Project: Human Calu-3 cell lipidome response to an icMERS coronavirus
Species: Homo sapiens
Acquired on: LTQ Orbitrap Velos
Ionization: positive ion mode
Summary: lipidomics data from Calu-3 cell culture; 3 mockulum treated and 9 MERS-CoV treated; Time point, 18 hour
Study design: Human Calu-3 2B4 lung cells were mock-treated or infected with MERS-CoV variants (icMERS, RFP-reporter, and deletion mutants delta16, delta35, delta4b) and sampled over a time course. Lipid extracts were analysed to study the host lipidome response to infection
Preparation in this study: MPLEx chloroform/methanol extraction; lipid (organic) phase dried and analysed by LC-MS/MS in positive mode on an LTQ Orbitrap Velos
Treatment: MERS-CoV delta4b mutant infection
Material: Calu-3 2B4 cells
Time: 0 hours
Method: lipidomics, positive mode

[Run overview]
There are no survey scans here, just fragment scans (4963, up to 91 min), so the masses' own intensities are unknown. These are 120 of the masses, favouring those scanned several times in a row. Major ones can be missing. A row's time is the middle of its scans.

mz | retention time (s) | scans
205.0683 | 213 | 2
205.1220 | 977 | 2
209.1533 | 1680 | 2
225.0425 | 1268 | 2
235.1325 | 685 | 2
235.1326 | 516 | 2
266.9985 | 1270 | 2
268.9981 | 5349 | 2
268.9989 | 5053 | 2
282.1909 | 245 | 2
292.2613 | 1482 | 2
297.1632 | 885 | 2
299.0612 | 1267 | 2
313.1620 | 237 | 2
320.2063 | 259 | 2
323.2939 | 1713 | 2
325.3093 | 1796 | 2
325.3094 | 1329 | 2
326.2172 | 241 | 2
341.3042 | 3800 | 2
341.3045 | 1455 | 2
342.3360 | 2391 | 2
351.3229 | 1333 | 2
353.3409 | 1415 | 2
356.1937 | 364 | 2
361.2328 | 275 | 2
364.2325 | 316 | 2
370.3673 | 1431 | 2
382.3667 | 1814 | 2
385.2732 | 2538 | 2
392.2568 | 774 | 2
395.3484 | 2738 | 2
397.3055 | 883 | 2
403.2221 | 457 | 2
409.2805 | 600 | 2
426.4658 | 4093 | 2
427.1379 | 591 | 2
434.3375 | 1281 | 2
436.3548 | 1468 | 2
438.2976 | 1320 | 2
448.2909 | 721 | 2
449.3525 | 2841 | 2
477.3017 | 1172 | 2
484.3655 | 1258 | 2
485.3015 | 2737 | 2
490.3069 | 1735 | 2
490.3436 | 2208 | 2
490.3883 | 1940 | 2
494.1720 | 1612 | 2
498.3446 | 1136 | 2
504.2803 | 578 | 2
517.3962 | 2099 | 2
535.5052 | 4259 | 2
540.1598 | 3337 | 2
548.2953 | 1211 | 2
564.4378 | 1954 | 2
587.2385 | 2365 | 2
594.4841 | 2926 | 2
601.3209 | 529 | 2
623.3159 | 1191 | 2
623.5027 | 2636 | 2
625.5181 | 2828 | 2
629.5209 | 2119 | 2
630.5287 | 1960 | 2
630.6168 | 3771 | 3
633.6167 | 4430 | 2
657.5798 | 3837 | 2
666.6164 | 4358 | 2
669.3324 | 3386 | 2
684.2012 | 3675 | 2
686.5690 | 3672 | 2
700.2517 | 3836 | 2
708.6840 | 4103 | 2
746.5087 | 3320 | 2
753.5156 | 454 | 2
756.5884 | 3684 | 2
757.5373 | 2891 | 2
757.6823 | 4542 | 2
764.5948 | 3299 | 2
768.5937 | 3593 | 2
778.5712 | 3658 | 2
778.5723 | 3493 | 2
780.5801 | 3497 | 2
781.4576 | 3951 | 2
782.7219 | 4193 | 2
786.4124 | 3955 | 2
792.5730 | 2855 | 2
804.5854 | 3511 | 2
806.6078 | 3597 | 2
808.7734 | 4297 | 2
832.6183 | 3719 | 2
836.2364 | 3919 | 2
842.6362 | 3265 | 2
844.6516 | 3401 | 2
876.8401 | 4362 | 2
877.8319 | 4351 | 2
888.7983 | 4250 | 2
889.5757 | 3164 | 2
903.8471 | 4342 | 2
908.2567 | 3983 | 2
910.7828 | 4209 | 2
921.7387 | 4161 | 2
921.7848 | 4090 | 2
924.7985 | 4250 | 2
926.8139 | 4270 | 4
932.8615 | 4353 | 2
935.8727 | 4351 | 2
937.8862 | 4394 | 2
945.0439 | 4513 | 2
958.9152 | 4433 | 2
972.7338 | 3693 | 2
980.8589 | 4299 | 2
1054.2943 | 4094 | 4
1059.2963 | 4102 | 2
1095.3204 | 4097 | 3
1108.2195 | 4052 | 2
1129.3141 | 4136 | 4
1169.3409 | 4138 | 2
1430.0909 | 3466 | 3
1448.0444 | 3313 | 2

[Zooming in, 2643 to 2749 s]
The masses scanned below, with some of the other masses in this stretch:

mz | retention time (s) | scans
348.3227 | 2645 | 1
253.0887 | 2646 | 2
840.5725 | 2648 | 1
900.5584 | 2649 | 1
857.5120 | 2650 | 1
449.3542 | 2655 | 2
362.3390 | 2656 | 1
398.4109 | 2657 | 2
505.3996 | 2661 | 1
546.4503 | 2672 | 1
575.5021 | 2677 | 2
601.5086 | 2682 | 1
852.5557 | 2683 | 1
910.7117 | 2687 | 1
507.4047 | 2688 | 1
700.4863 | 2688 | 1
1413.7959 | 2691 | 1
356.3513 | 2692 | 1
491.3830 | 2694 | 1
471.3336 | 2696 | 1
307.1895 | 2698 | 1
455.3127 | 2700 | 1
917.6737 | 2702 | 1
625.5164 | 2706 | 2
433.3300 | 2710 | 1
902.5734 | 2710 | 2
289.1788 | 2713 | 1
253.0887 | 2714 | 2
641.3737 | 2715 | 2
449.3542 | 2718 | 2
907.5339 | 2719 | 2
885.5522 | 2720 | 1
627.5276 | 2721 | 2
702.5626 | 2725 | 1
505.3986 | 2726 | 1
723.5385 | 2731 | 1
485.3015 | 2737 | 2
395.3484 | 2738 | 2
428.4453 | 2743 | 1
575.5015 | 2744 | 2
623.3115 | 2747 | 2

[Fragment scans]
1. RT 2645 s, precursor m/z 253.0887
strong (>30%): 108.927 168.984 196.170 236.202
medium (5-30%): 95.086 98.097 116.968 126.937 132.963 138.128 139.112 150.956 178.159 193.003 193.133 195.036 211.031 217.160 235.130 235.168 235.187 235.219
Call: By mass alone: 139.112 C9H15O+, 95.086 C7H11+.

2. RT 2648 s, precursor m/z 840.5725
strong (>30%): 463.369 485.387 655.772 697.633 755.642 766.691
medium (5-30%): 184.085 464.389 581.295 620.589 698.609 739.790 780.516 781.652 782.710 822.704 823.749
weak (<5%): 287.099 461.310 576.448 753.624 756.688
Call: Tentative composition C46H83NO10P+. A better scan would help confirm this. Much of the strong signal is not assigned to this ion.

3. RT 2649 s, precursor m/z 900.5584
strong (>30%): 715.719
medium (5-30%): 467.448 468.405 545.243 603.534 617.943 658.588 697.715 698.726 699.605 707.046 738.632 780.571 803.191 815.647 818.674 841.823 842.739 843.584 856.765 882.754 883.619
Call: Tentative composition C47H83NO13P+. This ion alone may not settle the call. Much of the strong signal is not assigned to this ion.

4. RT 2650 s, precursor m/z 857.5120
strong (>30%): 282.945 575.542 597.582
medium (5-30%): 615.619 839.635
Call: Composition C43H79NaO13P+; not identified further. A better scan would help confirm this.

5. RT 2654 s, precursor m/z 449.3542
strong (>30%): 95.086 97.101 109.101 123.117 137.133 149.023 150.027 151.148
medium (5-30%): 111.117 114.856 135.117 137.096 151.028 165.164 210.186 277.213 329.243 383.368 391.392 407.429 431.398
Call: By mass alone: 165.164 C12H21+, 151.148 C11H19+, 137.133 C10H17+, 135.117 C10H15+, 123.117 C9H15+, 111.117 C8H15+, 109.101 C8H13+, 97.101 C7H13+, 95.086 C7H11+.

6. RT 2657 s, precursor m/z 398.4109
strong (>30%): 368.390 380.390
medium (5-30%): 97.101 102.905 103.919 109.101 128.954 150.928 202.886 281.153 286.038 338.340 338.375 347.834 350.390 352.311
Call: By mass alone: 109.101 C8H13+, 97.101 C7H13+.

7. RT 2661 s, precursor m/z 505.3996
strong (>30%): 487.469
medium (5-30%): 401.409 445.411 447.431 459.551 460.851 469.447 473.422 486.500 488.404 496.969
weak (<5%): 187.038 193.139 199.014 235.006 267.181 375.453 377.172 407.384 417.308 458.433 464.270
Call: Tentative composition C30H53N2O4+. A better scan would help confirm this. Much of the strong signal is not assigned to this ion.

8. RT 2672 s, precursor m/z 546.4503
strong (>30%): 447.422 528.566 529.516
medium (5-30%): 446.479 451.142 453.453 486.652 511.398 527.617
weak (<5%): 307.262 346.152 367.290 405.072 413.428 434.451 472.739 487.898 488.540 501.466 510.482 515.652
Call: Tentative composition C34H60NO4+.

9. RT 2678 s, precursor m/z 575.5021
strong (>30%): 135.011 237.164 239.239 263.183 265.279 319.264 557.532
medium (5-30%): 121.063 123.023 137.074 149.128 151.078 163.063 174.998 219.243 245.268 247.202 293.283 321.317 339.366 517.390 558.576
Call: Tentative composition C37H67O4+. Much of the strong signal is not assigned to this ion.

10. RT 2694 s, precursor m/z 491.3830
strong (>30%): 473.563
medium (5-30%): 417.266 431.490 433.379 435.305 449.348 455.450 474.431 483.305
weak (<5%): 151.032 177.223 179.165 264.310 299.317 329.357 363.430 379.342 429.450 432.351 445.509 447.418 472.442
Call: Tentative composition C29H51N2O4+. A better scan would help confirm this. Much of the strong signal is not assigned to this ion.

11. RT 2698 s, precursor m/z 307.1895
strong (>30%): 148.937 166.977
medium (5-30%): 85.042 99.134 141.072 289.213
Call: Composition C18H27O4+; not identified further. A better scan would help confirm this. Much of the strong signal is not assigned to this ion.

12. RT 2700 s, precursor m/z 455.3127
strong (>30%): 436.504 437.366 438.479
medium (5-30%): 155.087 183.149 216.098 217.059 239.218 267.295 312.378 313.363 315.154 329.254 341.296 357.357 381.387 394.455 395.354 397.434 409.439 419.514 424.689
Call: Tentative composition C27H44NaO4+. This ion alone may not settle the call.

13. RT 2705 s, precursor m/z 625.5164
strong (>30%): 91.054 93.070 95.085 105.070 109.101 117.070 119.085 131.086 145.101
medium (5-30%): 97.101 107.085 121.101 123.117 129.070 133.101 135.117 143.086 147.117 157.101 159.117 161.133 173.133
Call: C41H69O4+; most likely C41H70O5 as [M+H-H2O]+. No structure assigned. Confidence 0.97. Likely class: Glycerolipids.
Fragment ions:
  91.054 C7H7+
  93.070 C7H9+
  95.085 C7H11+
  97.101 C7H13+
  105.070 C8H9+
  107.085 C8H11+
  109.101 C8H13+
  117.070 C9H9+
  119.085 C9H11+
  121.101 C9H13+
  123.117 C9H15+
  129.070 C10H9+
  131.086 C10H11+
  133.101 C10H13+
  135.117 C10H15+
  143.086 C11H11+
  145.101 C11H13+
  147.117 C11H15+
  157.101 C12H13+
  159.117 C12H15+
  161.133 C12H17+
  173.133 C13H17+

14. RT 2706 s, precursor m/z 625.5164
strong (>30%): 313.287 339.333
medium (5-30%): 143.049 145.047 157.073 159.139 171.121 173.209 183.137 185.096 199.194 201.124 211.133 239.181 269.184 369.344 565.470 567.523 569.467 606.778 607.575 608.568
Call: Tentative composition C41H69O4+. A better scan would help confirm this. Much of the strong signal is not assigned to this ion.

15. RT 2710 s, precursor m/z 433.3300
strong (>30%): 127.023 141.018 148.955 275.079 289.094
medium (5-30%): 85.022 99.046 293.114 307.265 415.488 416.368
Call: Tentative composition C27H45O4+. A better scan would help confirm this. Much of the strong signal is not assigned to this ion.

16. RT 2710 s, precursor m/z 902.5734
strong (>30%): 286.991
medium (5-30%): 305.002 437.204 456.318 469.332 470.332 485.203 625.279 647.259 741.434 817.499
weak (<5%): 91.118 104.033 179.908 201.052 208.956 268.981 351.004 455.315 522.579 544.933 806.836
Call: Tentative composition C47H85NO13P+. This ion alone may not settle the call. Confidence 0.63.
Fragment ions:
  456.318 C21H46NO9+
  469.332 C30H45O4+
  470.332 C22H48NO9+
  741.434 C39H66O11P+ loss of C8H19NO2
  817.499 C46H74O10P+

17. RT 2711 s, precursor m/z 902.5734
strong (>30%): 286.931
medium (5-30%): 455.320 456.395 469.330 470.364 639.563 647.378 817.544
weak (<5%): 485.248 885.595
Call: Tentative composition C47H85NO13P+. This ion alone may not settle the call. Confidence 0.66.
Fragment ions:
  286.931 C4H2NO12P+•
  455.320 C22H47O9+
  470.364 C30H48NO3+
  647.378 C29H60O13P+

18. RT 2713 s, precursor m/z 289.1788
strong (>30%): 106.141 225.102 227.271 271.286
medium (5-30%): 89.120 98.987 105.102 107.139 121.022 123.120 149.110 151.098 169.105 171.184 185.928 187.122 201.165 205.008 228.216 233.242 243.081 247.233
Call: Composition C18H25O3+; not identified further. A better scan would help confirm this. Much of the strong signal is not assigned to this ion.

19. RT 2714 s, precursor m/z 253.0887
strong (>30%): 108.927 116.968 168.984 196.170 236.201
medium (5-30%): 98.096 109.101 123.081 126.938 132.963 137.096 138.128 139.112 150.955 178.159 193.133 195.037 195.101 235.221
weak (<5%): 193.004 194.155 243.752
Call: By mass alone: 139.112 C9H15O+, 123.081 C8H11O+, 109.101 C8H13+.

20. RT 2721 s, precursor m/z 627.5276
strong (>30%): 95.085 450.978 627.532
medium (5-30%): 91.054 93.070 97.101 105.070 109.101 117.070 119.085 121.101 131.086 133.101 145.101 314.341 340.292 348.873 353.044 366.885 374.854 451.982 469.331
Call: By mass alone: 145.101 C11H13+, 133.101 C10H13+, 131.086 C10H11+, 121.101 C9H13+, 119.085 C9H11+, 117.070 C9H9+, 109.101 C8H13+, 105.070 C8H9+, 97.101 C7H13+, 95.085 C7H11+, 93.070 C7H9+, 91.054 C7H7+. Commonly read as 91.054 (benzyl or tropylium), though other structures fit.

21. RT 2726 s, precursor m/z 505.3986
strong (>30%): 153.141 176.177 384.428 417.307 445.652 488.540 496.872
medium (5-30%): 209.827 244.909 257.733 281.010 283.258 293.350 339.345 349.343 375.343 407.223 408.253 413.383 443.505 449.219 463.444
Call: Tentative composition C30H53N2O4+. A better scan would help confirm this. Much of the strong signal is not assigned to this ion.

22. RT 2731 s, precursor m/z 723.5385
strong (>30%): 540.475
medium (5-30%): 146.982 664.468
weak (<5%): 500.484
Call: A weak lead: SM 34:2;O2, C39H77N2O6P, [M+Na]+. Confidence 0.54.
Fragment ions:
  146.982 C2H5NaO4P+
  540.475 C34H63NNaO2+ loss of C5H14NO4P
  664.468 C36H68NNaO6P+ loss of C3H9N

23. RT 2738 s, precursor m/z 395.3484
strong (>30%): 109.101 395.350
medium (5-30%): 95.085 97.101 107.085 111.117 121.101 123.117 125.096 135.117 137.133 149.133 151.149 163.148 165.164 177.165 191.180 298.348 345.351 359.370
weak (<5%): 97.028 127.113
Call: Ranked ion formulas (unconfirmed): C23H48NaO3+ 0.10. By mass alone: 165.164 C12H21+, 163.148 C12H19+, 151.149 C11H19+, 149.133 C11H17+, 137.133 C10H17+, 135.117 C10H15+, 123.117 C9H15+, 121.101 C9H13+, 111.117 C8H15+, 109.101 C8H13+, 107.085 C8H11+, 97.101 C7H13+, 95.085 C7H11+.

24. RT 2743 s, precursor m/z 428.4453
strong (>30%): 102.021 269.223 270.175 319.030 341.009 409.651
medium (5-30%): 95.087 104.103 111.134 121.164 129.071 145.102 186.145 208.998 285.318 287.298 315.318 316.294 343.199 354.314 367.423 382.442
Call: Composition C27H58NO2+; not identified further. A better scan would help confirm this. Much of the strong signal is not assigned to this ion.

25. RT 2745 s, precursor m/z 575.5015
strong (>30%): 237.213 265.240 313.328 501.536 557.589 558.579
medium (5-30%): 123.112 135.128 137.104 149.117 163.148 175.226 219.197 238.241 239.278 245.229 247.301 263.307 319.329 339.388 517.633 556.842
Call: Tentative composition C37H67O4+. A better scan would help confirm this. Much of the strong signal is not assigned to this ion.

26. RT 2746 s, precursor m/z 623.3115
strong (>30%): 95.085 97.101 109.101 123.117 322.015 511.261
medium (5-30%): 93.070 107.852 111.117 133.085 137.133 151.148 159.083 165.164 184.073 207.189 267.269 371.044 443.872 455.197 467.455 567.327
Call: By mass alone: 165.164 C12H21+, 151.148 C11H19+, 137.133 C10H17+, 123.117 C9H15+, 111.117 C8H15+, 109.101 C8H13+, 97.101 C7H13+, 95.085 C7H11+, 93.070 C7H9+.

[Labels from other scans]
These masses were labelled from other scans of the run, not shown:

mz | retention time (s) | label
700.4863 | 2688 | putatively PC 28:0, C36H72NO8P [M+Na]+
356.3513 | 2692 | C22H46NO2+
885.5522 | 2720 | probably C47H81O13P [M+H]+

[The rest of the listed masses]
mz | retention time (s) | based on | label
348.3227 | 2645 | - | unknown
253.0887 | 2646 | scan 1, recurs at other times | unknown (perhaps background, or a peak's tail)
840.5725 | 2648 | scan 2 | tentatively C46H83NO10P+ (the spectrum may be mixed)
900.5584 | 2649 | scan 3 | tentatively C47H83NO13P+ (the spectrum may be mixed)
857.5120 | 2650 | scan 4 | probably C43H79NaO13P+
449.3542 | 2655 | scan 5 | unknown
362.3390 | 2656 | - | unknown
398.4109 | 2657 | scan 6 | unknown
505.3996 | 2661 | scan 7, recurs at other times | tentatively C30H53N2O4+ (the spectrum may be mixed) (perhaps background, or a peak's tail)
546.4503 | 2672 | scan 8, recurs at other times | tentatively C34H60NO4+ (perhaps background, or a peak's tail)
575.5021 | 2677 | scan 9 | tentatively C37H67O4+ (the spectrum may be mixed)
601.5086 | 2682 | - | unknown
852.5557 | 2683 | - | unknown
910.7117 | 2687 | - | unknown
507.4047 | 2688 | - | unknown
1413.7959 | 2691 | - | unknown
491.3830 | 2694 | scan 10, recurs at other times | tentatively C29H51N2O4+ (the spectrum may be mixed) (perhaps background, or a peak's tail)
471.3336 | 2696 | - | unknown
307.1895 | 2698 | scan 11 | probably C18H27O4+ (the spectrum may be mixed)
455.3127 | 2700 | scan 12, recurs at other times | tentatively C27H44NaO4+ (perhaps background, or a peak's tail)
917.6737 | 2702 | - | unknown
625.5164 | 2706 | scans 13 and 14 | probably C41H70O5 [M+H-H2O]+
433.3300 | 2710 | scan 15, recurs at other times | tentatively C27H45O4+ (the spectrum may be mixed) (perhaps background, or a peak's tail)
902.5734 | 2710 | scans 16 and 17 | tentatively C47H85NO13P+
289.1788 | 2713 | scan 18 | probably C18H25O3+ (the spectrum may be mixed)
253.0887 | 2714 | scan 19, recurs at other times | unknown (perhaps background, or a peak's tail)
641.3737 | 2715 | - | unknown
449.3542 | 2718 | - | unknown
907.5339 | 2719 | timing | probably [M+Na]+ of the molecule that gives 885.5522 (C47H81O13P)
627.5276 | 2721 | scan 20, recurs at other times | unknown (perhaps background, or a peak's tail)
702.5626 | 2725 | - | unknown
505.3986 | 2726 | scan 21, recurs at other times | tentatively C30H53N2O4+ (the spectrum may be mixed) (perhaps background, or a peak's tail)
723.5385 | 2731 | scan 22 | tentatively SM 34:2;O2, C39H77N2O6P [M+Na]+
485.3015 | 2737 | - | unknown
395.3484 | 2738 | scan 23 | unknown
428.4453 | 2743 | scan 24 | probably C27H58NO2+ (the spectrum may be mixed)
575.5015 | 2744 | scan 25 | tentatively C37H67O4+ (the spectrum may be mixed)
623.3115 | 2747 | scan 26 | unknown

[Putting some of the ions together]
- At 2720 s, 2 masses probably come from one molecule, C47H81O13P: 885.5522 [M+H]+ and 907.5339 [M+Na]+.